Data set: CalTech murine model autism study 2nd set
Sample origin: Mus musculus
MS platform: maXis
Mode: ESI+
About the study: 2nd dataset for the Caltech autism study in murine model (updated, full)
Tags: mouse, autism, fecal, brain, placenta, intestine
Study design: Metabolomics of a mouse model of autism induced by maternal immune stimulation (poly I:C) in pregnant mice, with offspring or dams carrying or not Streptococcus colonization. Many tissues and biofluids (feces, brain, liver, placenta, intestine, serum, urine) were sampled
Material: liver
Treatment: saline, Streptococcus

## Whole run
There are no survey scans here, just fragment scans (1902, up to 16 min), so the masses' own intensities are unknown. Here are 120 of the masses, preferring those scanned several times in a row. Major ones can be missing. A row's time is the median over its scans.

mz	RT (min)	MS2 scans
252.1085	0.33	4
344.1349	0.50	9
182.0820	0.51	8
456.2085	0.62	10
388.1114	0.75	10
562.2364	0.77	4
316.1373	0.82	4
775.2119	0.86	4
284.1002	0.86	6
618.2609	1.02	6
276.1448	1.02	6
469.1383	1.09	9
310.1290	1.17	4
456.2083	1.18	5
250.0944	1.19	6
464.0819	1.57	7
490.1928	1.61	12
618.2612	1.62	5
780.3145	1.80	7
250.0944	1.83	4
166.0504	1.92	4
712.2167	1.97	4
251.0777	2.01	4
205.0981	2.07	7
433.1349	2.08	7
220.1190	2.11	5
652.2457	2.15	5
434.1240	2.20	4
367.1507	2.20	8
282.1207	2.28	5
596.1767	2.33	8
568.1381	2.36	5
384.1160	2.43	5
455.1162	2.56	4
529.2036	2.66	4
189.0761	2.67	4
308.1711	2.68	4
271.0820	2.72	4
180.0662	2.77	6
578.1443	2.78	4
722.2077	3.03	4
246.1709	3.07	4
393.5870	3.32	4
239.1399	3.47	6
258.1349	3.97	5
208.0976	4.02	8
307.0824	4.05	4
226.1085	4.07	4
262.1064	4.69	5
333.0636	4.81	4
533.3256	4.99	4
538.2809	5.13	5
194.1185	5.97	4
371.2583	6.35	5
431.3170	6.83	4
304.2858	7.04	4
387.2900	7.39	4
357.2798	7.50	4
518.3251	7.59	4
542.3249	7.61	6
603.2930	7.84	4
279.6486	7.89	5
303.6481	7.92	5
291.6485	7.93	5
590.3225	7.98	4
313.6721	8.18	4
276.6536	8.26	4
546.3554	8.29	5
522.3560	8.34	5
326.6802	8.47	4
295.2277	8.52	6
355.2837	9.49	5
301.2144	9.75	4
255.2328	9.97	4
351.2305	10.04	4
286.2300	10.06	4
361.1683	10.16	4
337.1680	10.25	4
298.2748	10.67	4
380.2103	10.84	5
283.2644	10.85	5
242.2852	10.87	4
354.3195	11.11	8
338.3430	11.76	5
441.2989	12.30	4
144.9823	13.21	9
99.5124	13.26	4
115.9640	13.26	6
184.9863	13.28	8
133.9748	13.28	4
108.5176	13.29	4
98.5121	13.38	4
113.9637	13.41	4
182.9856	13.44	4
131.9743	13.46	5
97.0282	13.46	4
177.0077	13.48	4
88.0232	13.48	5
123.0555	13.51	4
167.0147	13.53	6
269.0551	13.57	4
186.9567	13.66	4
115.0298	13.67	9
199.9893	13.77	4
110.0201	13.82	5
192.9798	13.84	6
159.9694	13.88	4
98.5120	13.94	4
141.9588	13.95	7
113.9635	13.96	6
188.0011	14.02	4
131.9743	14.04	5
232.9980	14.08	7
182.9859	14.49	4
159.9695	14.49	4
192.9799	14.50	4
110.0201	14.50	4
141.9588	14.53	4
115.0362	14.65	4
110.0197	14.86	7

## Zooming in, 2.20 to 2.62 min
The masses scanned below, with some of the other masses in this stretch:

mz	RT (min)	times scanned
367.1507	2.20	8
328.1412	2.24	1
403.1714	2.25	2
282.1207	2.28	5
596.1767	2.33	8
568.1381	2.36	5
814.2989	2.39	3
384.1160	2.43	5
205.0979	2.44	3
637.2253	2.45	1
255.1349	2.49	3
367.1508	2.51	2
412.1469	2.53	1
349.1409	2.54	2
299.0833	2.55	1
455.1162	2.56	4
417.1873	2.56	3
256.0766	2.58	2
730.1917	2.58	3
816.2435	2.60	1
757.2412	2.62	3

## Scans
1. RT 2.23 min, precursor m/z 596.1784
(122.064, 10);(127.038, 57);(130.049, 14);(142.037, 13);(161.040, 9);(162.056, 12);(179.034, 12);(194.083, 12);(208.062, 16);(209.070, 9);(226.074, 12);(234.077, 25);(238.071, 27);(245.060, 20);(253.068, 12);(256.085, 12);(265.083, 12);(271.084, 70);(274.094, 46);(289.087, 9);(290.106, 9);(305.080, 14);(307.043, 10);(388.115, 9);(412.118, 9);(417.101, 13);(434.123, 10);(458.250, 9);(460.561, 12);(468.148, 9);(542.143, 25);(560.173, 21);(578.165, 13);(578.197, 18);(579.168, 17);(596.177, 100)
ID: Neutral losses: C6H10O5 to 434.123.

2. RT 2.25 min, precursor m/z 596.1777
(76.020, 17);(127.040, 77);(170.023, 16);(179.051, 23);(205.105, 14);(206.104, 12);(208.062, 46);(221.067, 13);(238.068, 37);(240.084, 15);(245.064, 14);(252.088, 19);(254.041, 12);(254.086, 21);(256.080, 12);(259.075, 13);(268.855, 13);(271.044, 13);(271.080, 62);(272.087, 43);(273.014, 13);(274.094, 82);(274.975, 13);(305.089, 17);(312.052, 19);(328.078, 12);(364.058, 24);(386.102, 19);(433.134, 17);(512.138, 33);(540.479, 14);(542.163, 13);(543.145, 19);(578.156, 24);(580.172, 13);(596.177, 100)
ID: Small ions: 127.040 C6H7O3+.

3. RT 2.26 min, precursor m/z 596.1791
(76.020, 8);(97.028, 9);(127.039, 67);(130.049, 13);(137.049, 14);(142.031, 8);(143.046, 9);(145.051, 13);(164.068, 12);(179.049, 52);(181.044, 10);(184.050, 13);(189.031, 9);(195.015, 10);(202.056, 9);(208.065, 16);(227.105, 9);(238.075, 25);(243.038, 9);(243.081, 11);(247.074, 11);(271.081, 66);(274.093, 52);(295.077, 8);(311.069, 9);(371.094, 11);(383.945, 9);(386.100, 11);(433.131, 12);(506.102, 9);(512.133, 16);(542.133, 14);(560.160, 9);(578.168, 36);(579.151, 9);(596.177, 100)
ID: Neutral losses: NH3 to 579.151, H2O to 578.168. Small ions: 130.049 C5H8NO3+, 127.039 C6H7O3+.

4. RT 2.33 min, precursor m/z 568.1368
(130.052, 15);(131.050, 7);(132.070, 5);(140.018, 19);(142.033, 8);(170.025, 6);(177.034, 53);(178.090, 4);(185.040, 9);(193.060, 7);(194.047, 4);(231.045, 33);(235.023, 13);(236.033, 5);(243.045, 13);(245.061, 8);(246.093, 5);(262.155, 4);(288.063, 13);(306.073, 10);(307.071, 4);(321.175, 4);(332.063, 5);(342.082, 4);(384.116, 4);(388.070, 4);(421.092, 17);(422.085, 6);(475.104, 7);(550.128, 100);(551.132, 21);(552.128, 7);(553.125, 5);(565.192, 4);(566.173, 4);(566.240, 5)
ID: Neutral losses: H2O to 550.128. Formula candidates: C30H22N3O9+, score 0.41.

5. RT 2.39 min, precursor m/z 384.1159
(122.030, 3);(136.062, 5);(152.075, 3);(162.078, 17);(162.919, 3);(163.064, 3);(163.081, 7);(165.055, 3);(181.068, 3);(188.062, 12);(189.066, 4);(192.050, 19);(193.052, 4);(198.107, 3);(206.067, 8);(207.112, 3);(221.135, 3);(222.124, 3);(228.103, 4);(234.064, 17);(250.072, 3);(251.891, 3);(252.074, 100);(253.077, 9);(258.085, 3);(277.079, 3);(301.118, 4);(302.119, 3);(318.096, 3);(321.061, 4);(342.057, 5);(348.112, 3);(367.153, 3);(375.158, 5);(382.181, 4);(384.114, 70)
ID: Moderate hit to S-N6-succinyladenosine, O=C(O)CC(Nc1ncnc2c1ncn2C1OC(CO)C(O)C1O)C(=O)O; C14H17N5O8 as [M+H]+. The formula is firmer than the structure.
Fragment ions: 136.062 = C5H6N5+ | 162.078 = C7H8N5+ | 192.050 = C6H10NO6+ | 252.074 = C9H10N5O4+ | 384.114 = precursor

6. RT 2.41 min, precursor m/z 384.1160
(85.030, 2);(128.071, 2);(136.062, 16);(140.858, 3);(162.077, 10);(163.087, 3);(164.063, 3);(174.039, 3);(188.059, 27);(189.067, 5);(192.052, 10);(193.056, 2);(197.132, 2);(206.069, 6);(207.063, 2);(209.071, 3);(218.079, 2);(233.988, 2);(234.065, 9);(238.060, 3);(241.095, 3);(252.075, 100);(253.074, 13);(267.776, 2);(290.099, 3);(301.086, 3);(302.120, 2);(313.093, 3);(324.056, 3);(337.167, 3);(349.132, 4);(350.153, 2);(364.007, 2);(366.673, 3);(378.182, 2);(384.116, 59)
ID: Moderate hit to S-N6-succinyladenosine, O=C(O)CC(Nc1ncnc2c1ncn2C1OC(CO)C(O)C1O)C(=O)O; C14H17N5O8 as [M+H]+. The formula is firmer than the structure.
Fragment ions: 136.062 = C5H6N5+ | 188.059 = C10H8N2O2+• | 192.052 = C7H6N5O2+ | 252.075 = C11H12N2O5+• | 253.074 = C13H9N4O2+ | 384.116 = precursor

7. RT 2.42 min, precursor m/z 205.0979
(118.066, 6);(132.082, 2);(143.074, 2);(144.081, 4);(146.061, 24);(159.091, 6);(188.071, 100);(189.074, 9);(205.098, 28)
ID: Tryptophan, C11H12N2O2, [M+H]+, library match (level 2). SMILES NC(Cc1c[nH]c2ccccc12)C(=O)O The spectrum does not separate it from O=C(O)CNCc1c[nH]c2ccccc12.
Fragment ions: 118.066 = C8H8N+ | 132.082 = C9H10N+ | 144.081 = C10H10N+ | 146.061 = C9H8NO+ | 159.091 = C10H11N2+ | 188.071 = C11H10NO2+ | 205.098 = precursor

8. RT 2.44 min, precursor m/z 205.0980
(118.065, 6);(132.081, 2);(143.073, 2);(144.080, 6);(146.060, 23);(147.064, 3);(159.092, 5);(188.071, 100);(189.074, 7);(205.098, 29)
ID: Level 2: Tryptophan | C11H12N2O2 | [M+H]+ | NC(Cc1c[nH]c2ccccc12)C(=O)O Could also be O=C(O)CNCc1c[nH]c2ccccc12.
Fragment ions: 118.065 = C8H8N+ | 132.081 = C9H10N+ | 146.060 = C9H8NO+ | 159.092 = C10H11N2+ | 188.071 = C11H10NO2+ | 205.098 = precursor

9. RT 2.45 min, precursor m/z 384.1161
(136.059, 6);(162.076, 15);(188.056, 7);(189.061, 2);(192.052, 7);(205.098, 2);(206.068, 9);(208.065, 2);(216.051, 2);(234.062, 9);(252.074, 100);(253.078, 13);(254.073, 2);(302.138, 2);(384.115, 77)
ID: [M+H]+ of C14H17N5O8. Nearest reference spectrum S-N6-succinyladenosine, O=C(O)CC(Nc1ncnc2c1ncn2C1OC(CO)C(O)C1O)C(=O)O; the fit is partial, so an isomer is as likely.
Fragment ions: 162.076 = C6H12NO4+ | 192.052 = C7H6N5O2+ | 206.068 = C8H8N5O2+ | 252.074 = C9H10N5O4+ | 384.115 = precursor

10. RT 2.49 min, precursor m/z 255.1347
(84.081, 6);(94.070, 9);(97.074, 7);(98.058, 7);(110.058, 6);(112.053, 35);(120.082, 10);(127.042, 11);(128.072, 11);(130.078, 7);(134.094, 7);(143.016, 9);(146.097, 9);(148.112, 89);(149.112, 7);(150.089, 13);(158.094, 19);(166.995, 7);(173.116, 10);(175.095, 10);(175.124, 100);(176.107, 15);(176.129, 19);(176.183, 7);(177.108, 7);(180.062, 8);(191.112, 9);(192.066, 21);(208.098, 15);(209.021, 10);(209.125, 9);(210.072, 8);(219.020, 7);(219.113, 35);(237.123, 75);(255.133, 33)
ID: [M+H]+ of C12H18N2O4; probably pyrraline, NC(CCCCn1c(C=O)ccc1CO)C(=O)O or a near isomer.
Fragment ions: 84.081 = C5H10N+ | 127.042 = C9H5N+• | 128.072 = C6H10NO2+ | 146.097 = C10H12N+ | 148.112 = C10H14N+ | 175.124 = C11H15N2+ | 176.107 = C11H14NO+ | 192.066 = C10H10NO3+ | 208.098 = C11H14NO3+ | 219.113 = C12H15N2O2+ | 237.123 = C12H17N2O3+ | 255.133 = precursor
Chance of each structure for C12H18N2O4 [M+H]+: pyrraline, NC(CCCCn1c(C=O)ccc1CO)C(=O)O (45%) | COC(=O)C(N)CCCn1c(C=O)ccc1CO (in silico) (3%) | something else (52%)

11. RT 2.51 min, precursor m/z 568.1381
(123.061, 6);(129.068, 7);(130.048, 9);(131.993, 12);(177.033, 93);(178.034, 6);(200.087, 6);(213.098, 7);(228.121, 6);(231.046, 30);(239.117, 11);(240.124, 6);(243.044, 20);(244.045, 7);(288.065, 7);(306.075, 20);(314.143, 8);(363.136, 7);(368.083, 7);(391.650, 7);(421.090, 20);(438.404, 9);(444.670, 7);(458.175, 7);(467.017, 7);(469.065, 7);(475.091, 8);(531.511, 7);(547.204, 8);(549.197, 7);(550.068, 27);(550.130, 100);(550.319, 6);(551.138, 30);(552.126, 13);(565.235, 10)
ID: Level 4: C25H19F2N7O7 | [M+H]+.
Fragment ions: 131.993 = C3H2NO5+ | 550.130 = C25H18F2N7O6+ | 551.138 = C25H19F2N7O6+•

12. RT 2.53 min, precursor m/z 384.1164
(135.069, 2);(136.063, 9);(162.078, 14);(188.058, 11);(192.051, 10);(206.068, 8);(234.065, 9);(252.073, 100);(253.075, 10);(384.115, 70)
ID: Putatively S-N6-succinyladenosine (C14H17N5O8, [M+H]+): O=C(O)CC(Nc1ncnc2c1ncn2C1OC(CO)C(O)C1O)C(=O)O.
Fragment ions: 136.063 = C5H6N5+ protonated adenine | 162.078 = C7H8N5+ | 188.058 = C8H6N5O+ | 206.068 = C8H8N5O2+ | 252.073 = C9H10N5O4+ (piece *n1cnc2c(NC(CC(=O)O)C(=O)O)ncnc21) | 384.115 = precursor

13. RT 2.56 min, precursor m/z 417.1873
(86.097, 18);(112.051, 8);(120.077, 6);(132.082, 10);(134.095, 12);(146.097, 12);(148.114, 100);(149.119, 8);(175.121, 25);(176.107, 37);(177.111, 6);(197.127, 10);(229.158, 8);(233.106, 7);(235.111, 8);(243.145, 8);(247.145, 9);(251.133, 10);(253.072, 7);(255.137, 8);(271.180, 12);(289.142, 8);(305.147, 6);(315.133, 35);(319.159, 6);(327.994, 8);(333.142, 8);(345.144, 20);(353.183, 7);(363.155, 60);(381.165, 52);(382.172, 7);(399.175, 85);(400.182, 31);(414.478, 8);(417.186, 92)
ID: Neutral losses: H2O to 399.175, 2 H2O to 381.165, 3 H2O to 363.155. Small ions: 146.097 C10H12N+, 132.082 C9H10N+, 112.051 C4H6N3O+, 86.097 C5H12N+. Possible markers: 86.097 (leucine or isoleucine immonium).

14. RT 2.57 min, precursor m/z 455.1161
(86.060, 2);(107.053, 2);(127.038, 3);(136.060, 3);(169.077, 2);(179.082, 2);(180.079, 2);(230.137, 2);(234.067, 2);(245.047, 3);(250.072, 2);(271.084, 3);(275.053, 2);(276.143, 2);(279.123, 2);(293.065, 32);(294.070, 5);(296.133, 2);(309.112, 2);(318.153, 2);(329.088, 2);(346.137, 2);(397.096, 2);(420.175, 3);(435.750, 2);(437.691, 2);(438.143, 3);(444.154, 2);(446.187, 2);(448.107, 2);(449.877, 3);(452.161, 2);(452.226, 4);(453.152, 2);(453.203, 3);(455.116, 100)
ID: Best ion formula, uncertain: C18H24NaO12+.
Fragment ions: 275.053 = C12H12NaO6+ | 279.123 = C15H19O5+ | 329.088 = C14H17O9+ | 455.116 = precursor
Chance of each structure for C18H24O12 [M+Na]+: Griselinoside, COC(=O)C1=COC(OC2OC(CO)C(O)C(O)C2O)C2C(C(=O)OC)CC(=O)C12 (22%) | Asperulosidic acid, CC(=O)OCC1=CC(O)C2C(C(=O)O)=COC(OC3OC(CO)C(O)C(O)C3O)C12 (6%) | something else (72%)

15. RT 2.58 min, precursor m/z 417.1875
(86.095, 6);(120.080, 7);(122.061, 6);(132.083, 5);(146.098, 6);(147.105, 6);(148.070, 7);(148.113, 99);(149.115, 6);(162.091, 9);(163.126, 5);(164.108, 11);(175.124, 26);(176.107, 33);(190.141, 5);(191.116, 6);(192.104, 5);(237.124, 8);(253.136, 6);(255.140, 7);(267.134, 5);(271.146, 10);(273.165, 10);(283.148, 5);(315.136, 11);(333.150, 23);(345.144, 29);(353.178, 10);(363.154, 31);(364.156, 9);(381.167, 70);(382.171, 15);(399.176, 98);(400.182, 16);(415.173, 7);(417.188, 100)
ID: Neutral losses: H2O to 399.176, 2 H2O to 381.167, 3 H2O to 363.154. Small ions: 164.108 C10H14NO+, 148.113 C10H14N+, 146.098 C10H12N+, 122.061 C7H8NO+.

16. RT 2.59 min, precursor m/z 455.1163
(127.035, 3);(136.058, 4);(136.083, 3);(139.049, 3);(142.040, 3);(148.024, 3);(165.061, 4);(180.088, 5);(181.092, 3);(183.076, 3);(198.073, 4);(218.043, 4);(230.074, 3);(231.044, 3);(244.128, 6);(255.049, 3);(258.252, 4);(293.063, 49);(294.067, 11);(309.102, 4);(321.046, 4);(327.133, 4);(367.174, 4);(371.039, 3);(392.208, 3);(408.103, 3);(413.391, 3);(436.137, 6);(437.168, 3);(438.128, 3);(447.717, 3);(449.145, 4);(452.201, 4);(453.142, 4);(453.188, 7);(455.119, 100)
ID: Best ion formula, uncertain: C18H24NaO12+.
Fragment ions: 255.049 = C9H12NaO7+ | 293.063 = C12H14NaO7+ | 321.046 = C11H13O11+ | 455.119 = precursor
Chance of each structure for C18H24O12 [M+Na]+: Griselinoside, COC(=O)C1=COC(OC2OC(CO)C(O)C(O)C2O)C2C(C(=O)OC)CC(=O)C12 (21%) | Asperulosidic acid, CC(=O)OCC1=CC(O)C2C(C(=O)O)=COC(OC3OC(CO)C(O)C(O)C3O)C12 (5%) | something else (74%)

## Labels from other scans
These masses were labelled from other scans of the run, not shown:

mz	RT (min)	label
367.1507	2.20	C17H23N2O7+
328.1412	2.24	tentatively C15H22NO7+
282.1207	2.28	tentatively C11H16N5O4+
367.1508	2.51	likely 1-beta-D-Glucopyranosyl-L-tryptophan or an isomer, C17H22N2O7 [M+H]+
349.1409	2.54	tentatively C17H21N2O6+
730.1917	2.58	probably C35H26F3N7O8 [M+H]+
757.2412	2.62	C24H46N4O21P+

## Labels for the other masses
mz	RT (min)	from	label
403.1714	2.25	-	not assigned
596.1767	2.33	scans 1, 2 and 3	not assigned
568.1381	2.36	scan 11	probably C25H19F2N7O7 [M+H]+
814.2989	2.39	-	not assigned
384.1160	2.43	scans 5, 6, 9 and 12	putatively S-N6-succinyladenosine, C14H17N5O8 [M+H]+
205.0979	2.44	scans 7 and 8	putatively Tryptophan or an isomer, C11H12N2O2 [M+H]+
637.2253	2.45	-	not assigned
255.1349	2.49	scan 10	likely pyrraline or an isomer, C12H18N2O4 [M+H]+
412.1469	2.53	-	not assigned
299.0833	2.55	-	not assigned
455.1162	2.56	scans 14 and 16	tentatively C18H24NaO12+
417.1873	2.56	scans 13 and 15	not assigned
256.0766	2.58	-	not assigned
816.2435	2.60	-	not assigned